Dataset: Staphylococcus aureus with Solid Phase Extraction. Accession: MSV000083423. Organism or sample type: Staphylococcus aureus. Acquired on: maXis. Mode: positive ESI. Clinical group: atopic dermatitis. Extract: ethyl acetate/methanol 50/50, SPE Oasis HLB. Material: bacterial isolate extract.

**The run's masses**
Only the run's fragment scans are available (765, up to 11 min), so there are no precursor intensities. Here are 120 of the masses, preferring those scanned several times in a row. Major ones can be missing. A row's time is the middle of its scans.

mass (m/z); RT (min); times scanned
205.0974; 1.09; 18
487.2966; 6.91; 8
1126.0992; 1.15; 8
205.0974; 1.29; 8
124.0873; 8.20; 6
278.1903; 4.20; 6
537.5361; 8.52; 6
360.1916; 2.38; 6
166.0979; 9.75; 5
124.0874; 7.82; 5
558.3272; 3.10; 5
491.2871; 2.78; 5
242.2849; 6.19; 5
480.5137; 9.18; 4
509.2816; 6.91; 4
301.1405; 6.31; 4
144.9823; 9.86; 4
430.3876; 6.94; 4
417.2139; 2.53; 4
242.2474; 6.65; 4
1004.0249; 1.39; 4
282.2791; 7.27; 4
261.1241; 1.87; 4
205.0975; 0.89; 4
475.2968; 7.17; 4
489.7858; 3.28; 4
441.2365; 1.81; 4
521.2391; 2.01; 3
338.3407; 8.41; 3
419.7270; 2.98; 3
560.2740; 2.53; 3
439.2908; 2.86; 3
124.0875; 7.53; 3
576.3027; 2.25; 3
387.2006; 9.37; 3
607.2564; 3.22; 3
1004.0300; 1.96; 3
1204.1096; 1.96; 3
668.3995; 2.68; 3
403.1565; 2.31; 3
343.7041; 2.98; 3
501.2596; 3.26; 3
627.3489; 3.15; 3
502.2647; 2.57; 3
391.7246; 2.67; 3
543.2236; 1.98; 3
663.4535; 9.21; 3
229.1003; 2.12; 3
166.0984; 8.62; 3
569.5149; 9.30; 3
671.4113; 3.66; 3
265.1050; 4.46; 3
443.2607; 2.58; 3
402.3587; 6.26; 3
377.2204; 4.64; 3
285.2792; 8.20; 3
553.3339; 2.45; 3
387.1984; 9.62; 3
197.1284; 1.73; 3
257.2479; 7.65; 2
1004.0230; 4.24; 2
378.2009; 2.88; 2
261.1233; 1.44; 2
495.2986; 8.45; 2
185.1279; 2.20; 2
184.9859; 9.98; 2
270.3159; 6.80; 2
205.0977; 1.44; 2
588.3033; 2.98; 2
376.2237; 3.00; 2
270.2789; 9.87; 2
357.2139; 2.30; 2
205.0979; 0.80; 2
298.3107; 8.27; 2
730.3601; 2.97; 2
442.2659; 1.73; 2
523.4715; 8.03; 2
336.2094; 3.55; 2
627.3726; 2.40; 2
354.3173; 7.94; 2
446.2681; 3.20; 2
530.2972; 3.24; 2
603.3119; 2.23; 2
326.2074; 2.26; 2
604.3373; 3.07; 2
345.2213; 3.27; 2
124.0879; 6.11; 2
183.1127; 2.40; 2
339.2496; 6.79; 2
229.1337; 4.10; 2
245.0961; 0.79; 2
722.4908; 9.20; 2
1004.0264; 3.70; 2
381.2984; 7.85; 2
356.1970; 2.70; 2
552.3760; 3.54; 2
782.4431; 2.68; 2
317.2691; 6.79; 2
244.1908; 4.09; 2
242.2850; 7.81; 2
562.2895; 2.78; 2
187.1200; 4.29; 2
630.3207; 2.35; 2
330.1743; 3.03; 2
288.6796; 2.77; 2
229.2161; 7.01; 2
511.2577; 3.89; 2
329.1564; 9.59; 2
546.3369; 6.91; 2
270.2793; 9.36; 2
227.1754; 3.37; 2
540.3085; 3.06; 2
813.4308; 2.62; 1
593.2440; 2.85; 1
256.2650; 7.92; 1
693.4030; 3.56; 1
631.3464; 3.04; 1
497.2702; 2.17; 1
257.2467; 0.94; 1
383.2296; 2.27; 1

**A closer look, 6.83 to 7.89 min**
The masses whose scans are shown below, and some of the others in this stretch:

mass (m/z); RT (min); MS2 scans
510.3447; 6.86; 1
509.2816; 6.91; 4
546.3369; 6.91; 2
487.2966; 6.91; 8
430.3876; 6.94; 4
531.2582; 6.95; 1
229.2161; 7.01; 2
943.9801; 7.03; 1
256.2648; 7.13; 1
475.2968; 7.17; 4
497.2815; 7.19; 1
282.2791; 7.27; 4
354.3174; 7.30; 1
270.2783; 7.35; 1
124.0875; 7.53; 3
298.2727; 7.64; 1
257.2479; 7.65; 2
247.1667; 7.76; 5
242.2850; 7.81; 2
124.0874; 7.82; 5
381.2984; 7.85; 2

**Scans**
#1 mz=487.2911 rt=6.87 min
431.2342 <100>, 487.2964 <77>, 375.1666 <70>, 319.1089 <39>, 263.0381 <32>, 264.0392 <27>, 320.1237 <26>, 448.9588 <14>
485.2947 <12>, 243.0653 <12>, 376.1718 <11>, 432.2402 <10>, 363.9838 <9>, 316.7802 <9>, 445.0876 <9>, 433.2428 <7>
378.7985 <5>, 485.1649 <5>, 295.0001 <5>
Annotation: Tentatively CC(C)(C)c1cc2c(c(C(C)(C)C)c1)OP(=O)(O)Oc1c(cc(C(C)(C)C)cc1C(C)(C)C)C2 (C29H43O4P, [M+H]+). Likely class: Organic phosphoric acids and derivatives. A better scan would help confirm this.
Annotated peaks: m/z 319.1089 C17H20O4P+; m/z 375.1666 C21H28O4P+; m/z 431.2342 C25H36O4P+ (loss of C4H8)
Structure candidates for C29H43O4P [M+H]+, most likely first: CC(C)(C)c1cc2c(c(C(C)(C)C)c1)OP(=O)(O)Oc1c(cc(C(C)(C)C)cc1C(C)(C)C)C2 0.51; COP1(=O)Oc2c(cc(C(C)(C)C)cc2C(C)(C)C)-c2cc(C(C)(C)C)cc(C(C)(C)C)c2O1 0.03; CC(C)(C)c1cc(C(C)(C)C)c2cc1Cc1cc(c(C(C)(C)C)cc1C(C)(C)C)OP(=O)(O)O2 0.03; none of these 0.43

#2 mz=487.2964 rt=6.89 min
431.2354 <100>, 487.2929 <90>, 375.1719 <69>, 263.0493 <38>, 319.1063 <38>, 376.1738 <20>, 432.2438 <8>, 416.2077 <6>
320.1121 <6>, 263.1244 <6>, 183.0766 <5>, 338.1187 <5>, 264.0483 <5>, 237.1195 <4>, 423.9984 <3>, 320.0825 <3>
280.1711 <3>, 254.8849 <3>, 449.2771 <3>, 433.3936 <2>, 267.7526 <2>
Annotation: Tentatively CC(C)(C)c1cc2c(c(C(C)(C)C)c1)OP(=O)(O)Oc1c(cc(C(C)(C)C)cc1C(C)(C)C)C2 (C29H43O4P, [M+H]+). Likely class: Organic phosphoric acids and derivatives.
Annotated peaks: m/z 183.0766 C6H16O4P+; m/z 319.1063 C17H20O4P+; m/z 375.1719 C21H28O4P+; m/z 431.2354 C25H36O4P+ (loss of C4H8); m/z 487.2929 C29H44O4P+ precursor
Structure candidates for C29H43O4P [M+H]+, most likely first: CC(C)(C)c1cc2c(c(C(C)(C)C)c1)OP(=O)(O)Oc1c(cc(C(C)(C)C)cc1C(C)(C)C)C2 0.51; CC(C)(C)c1ccc2c(C(C)(C)C)c1Cc1c(C(C)(C)C)ccc(c1C(C)(C)C)OP(=O)(O)O2 0.04; COP1(=O)Oc2c(cc(C(C)(C)C)cc2C(C)(C)C)-c2cc(C(C)(C)C)cc(C(C)(C)C)c2O1 0.04; CC(C)(C)c1cc2c(c(C(C)(C)C)c1)Cc1c(cc(C(C)(C)C)cc1C(C)(C)C)OP(=O)(O)O2 0.04; none of these 0.37

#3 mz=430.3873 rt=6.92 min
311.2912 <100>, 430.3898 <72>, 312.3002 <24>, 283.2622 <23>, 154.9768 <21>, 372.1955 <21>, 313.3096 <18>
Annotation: Ion formula probably C25H52NO4+.
Annotated peaks: m/z 283.2622 C18H35O2+; m/z 311.2912 C20H39O2+; m/z 313.3096 C20H41O2+; m/z 430.3898 C25H52NO4+ precursor

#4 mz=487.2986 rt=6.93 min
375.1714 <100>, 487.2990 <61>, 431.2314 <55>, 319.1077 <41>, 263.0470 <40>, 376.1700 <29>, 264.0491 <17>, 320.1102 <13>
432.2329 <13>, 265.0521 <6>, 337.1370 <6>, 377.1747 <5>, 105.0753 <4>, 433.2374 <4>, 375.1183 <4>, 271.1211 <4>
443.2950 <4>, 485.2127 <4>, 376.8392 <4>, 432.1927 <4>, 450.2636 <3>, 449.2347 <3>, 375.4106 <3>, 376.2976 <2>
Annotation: Tentatively CC(C)(C)c1cc2c(c(C(C)(C)C)c1)OP(=O)(O)Oc1c(cc(C(C)(C)C)cc1C(C)(C)C)C2 (C29H43O4P, [M+H]+). A better scan would help confirm this.
Annotated peaks: m/z 319.1077 C17H20O4P+; m/z 375.1714 C21H28O4P+; m/z 431.2314 C25H36O4P+ (loss of C4H8); m/z 487.2990 C29H44O4P+ precursor
Structure candidates for C29H43O4P [M+H]+, most likely first: CC(C)(C)c1cc2c(c(C(C)(C)C)c1)OP(=O)(O)Oc1c(cc(C(C)(C)C)cc1C(C)(C)C)C2 0.53; none of these 0.47

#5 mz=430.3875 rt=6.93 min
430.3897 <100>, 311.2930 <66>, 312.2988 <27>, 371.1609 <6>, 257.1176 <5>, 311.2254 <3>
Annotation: Ion formula probably C25H52NO4+. A better scan would help confirm this.
Annotated peaks: m/z 311.2930 C20H39O2+; m/z 430.3897 C25H52NO4+ precursor

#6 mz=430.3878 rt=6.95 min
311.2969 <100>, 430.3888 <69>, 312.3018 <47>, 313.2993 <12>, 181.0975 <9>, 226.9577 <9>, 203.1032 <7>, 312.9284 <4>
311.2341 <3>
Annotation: Ion formula probably C25H52NO4+. A better scan would help confirm this.
Annotated peaks: m/z 311.2969 C20H39O2+; m/z 430.3888 C25H52NO4+ precursor

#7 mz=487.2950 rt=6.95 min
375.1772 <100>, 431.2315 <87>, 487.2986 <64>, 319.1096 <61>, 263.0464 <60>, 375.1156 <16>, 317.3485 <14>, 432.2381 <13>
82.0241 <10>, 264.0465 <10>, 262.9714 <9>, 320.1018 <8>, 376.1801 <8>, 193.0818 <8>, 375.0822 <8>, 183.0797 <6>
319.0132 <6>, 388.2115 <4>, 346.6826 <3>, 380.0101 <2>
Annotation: Ion formula probably C29H44O4P+. Likely class: Organic phosphoric acids and derivatives. A better scan would help confirm this.
Annotated peaks: m/z 183.0797 C13H11O+; m/z 319.1096 C17H20O4P+; m/z 431.2315 C25H36O4P+ (loss of C4H8); m/z 487.2986 C29H44O4P+ precursor

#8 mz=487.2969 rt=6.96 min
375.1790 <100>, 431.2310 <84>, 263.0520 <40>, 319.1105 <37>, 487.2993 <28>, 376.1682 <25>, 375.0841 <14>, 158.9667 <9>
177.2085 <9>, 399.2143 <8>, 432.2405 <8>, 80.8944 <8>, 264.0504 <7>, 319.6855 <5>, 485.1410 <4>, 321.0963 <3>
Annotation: Ion formula probably C29H44O4P+. A better scan would help confirm this. Some main peaks are unassigned, so the spectrum may be mixed.

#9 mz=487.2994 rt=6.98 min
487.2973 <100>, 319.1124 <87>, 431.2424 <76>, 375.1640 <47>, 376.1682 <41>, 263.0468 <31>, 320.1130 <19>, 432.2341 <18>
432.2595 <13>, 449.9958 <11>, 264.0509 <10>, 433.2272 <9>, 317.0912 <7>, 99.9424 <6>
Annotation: Ion formula probably C29H44O4P+. A better scan would help confirm this.

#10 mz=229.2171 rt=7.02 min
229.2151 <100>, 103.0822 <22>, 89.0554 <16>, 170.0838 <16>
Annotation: The ion is C14H29O2+. A better scan would help confirm this.

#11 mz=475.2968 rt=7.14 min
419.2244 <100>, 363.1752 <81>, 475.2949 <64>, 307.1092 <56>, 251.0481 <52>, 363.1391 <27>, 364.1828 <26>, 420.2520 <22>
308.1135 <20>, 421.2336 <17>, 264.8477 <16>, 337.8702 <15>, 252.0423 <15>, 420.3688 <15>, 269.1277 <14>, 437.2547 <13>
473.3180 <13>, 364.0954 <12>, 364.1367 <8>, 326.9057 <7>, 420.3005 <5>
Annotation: Ion formula probably C28H44O4P+. A better scan would help confirm this.

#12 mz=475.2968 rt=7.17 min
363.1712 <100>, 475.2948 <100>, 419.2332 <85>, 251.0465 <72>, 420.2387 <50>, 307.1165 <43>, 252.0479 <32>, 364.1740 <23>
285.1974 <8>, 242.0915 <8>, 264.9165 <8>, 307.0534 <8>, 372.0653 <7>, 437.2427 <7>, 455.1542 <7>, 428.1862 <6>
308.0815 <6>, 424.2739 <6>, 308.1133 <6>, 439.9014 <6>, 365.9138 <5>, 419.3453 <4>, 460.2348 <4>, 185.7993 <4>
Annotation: Tentatively bis(2,4-ditert-butylphenyl) hydrogen phosphate, CC(C)(C)c1ccc(OP(=O)(O)Oc2ccc(C(C)(C)C)cc2C(C)(C)C)c(C(C)(C)C)c1 (C28H43O4P, [M+H]+). A better scan would help confirm this.
Annotated peaks: m/z 363.1712 C20H28O4P+; m/z 419.2332 C24H36O4P+ (loss of C4H8); m/z 475.2948 C28H44O4P+ precursor
Structure candidates for C28H43O4P [M+H]+, most likely first: bis(2,4-ditert-butylphenyl) hydrogen phosphate, CC(C)(C)c1ccc(OP(=O)(O)Oc2ccc(C(C)(C)C)cc2C(C)(C)C)c(C(C)(C)C)c1 0.53; bis(3,5-ditert-butylphenyl) hydrogen phosphate, CC(C)(C)c1cc(OP(=O)(O)Oc2cc(C(C)(C)C)cc(C(C)(C)C)c2)cc(C(C)(C)C)c1 0.03; none of these 0.44

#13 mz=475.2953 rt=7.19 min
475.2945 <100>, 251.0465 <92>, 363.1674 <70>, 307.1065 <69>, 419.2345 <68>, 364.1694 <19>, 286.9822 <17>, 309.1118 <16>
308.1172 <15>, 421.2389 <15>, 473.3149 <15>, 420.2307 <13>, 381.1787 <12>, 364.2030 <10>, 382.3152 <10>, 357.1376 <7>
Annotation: Tentatively bis(2,4-ditert-butylphenyl) hydrogen phosphate, CC(C)(C)c1ccc(OP(=O)(O)Oc2ccc(C(C)(C)C)cc2C(C)(C)C)c(C(C)(C)C)c1 (C28H43O4P, [M+H]+). Likely class: Organic phosphoric acids and derivatives.
Annotated peaks: m/z 307.1065 C16H20O4P+; m/z 363.1674 C20H28O4P+; m/z 419.2345 C24H36O4P+ (loss of C4H8); m/z 475.2945 C28H44O4P+ precursor
Structure candidates for C28H43O4P [M+H]+, most likely first: bis(2,4-ditert-butylphenyl) hydrogen phosphate, CC(C)(C)c1ccc(OP(=O)(O)Oc2ccc(C(C)(C)C)cc2C(C)(C)C)c(C(C)(C)C)c1 0.55; none of these 0.45

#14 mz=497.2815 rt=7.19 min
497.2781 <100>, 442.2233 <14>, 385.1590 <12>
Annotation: Elutes with scan 12, and the two masses fit one molecule, C28H43O4P, as [M+H]+ there and [M+Na]+ here. Tentatively bis(2,4-ditert-butylphenyl) hydrogen phosphate, CC(C)(C)c1ccc(OP(=O)(O)Oc2ccc(C(C)(C)C)cc2C(C)(C)C)c(C(C)(C)C)c1 (C28H43O4P, [M+Na]+). This ion alone may not settle the call.

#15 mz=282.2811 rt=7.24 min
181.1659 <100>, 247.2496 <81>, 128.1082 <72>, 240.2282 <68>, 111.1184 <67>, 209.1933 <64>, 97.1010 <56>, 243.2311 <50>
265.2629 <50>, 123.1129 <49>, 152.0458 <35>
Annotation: The ion is C18H36NO+. A better scan would help confirm this.

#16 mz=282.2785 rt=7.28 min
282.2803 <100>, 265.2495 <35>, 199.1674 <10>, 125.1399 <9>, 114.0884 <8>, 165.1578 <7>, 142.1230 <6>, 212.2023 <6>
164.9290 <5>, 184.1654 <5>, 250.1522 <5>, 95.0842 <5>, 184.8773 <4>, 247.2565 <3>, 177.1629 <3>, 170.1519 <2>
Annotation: A weak lead: FA 18:1 amide, C18H35NO, [M+H]+.

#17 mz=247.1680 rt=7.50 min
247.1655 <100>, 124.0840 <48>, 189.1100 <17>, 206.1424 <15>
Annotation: The ion is C12H19N6+. A better scan would help confirm this.

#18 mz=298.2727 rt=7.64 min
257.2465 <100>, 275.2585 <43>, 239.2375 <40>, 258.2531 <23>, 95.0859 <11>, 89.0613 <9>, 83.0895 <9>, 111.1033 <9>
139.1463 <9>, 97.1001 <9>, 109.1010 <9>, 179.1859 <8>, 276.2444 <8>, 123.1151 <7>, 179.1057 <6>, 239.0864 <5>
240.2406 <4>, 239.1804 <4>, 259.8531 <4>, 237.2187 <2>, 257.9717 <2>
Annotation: The ion is C18H36NO2+.
Annotated peaks: m/z 95.0859 C7H11+; m/z 97.1001 C7H13+; m/z 109.1010 C8H13+; m/z 123.1151 C9H15+; m/z 139.1463 C10H19+; m/z 239.2375 C16H31O+ (loss of C2H5NO); m/z 257.2465 C16H33O2+ (loss of C2H3N)

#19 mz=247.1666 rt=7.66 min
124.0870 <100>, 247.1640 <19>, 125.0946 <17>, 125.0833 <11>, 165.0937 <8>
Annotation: The ion is C12H19N6+. A better scan would help confirm this.
Annotated peaks: m/z 124.0870 C6H10N3+; m/z 125.0833 C5H9N4+; m/z 247.1640 C12H19N6+ precursor

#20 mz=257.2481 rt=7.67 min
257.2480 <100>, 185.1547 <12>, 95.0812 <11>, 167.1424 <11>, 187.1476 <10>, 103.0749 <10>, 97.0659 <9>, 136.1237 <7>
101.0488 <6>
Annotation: Ion formula probably C16H33O2+.
Annotated peaks: m/z 97.0659 C6H9O+; m/z 103.0749 C5H11O2+; m/z 185.1547 C11H21O2+ (loss of C5H12); m/z 257.2480 C16H33O2+ precursor
Structure candidates for C16H32O2 [M+H]+, most likely first: Methyl pentadecanoate, CCCCCCCCCCCCCCC(=O)OC 0.27; Tetradecyl acetate, CCCCCCCCCCCCCCOC(C)=O 0.03; Palmitic acid, CCCCCCCCCCCCCCCC(=O)O 0.03; none of these 0.67

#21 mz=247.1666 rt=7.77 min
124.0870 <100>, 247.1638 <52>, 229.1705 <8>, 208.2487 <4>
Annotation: The ion is C12H19N6+. A better scan would help confirm this.
Annotated peaks: m/z 124.0870 C6H10N3+; m/z 247.1638 C12H19N6+ precursor

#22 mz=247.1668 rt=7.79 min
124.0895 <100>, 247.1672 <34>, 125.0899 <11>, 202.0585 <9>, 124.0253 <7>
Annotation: The ion is C12H19N6+. A better scan would help confirm this. Some main peaks are unassigned, so the spectrum may be mixed.

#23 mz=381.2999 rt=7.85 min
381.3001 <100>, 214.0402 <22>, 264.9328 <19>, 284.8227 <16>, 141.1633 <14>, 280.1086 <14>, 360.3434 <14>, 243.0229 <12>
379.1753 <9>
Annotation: The ion is C21H42NaO4+. This ion alone may not settle the call.

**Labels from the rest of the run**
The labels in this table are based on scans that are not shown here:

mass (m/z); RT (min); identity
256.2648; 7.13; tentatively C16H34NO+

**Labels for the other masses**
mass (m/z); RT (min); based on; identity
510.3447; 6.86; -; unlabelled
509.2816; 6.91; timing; probably [M+Na]+ of the molecule that gives 487.2966 (C29H43O4P), usually a lab contaminant
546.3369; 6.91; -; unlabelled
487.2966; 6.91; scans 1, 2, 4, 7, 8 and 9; tentatively CC(C)(C)c1cc2c(c(C(C)(C)C)c1)OP(=O)(O)Oc1c(cc(C(C)(C)C)cc1C(C)(C)C)C2, C29H43O4P [M+H]+, usually a lab contaminant
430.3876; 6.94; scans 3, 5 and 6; tentatively C25H52NO4+
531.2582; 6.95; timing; probably [M+2Na-H]+ of the molecule that gives 487.2966 (C29H43O4P), usually a lab contaminant
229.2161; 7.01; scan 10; probably C14H29O2+
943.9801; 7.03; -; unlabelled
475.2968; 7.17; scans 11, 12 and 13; tentatively bis(2,4-ditert-butylphenyl) hydrogen phosphate, C28H43O4P [M+H]+, usually a lab contaminant
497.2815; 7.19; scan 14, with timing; probably [M+Na]+ of the molecule that gives 475.2968 (C28H43O4P), usually a lab contaminant
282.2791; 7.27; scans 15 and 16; tentatively FA 18:1 amide, C18H35NO [M+H]+, usually a lab contaminant
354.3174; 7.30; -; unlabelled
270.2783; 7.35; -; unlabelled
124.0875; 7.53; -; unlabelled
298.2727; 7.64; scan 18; C18H36NO2+
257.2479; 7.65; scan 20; tentatively C16H33O2+
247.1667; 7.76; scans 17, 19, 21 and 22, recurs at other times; probably C12H19N6+ (perhaps background, or a peak's tail)
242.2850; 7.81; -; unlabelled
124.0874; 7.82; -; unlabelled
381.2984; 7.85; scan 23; probably C21H42NaO4+

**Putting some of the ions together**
- At 6.91 min, 3 masses probably come from one molecule, tentatively CC(C)(C)c1cc2c(c(C(C)(C)C)c1)OP(=O)(O)Oc1c(cc(C(C)(C)C)cc1C(C)(C)C)C2 (C29H43O4P), usually a lab contaminant: 487.2966 [M+H]+, 509.2816 [M+Na]+ and 531.2582 [M+2Na-H]+.
- At 7.17 min, 2 masses probably come from one molecule, tentatively bis(2,4-ditert-butylphenyl) hydrogen phosphate (C28H43O4P), usually a lab contaminant: 475.2968 [M+H]+ and 497.2815 [M+Na]+.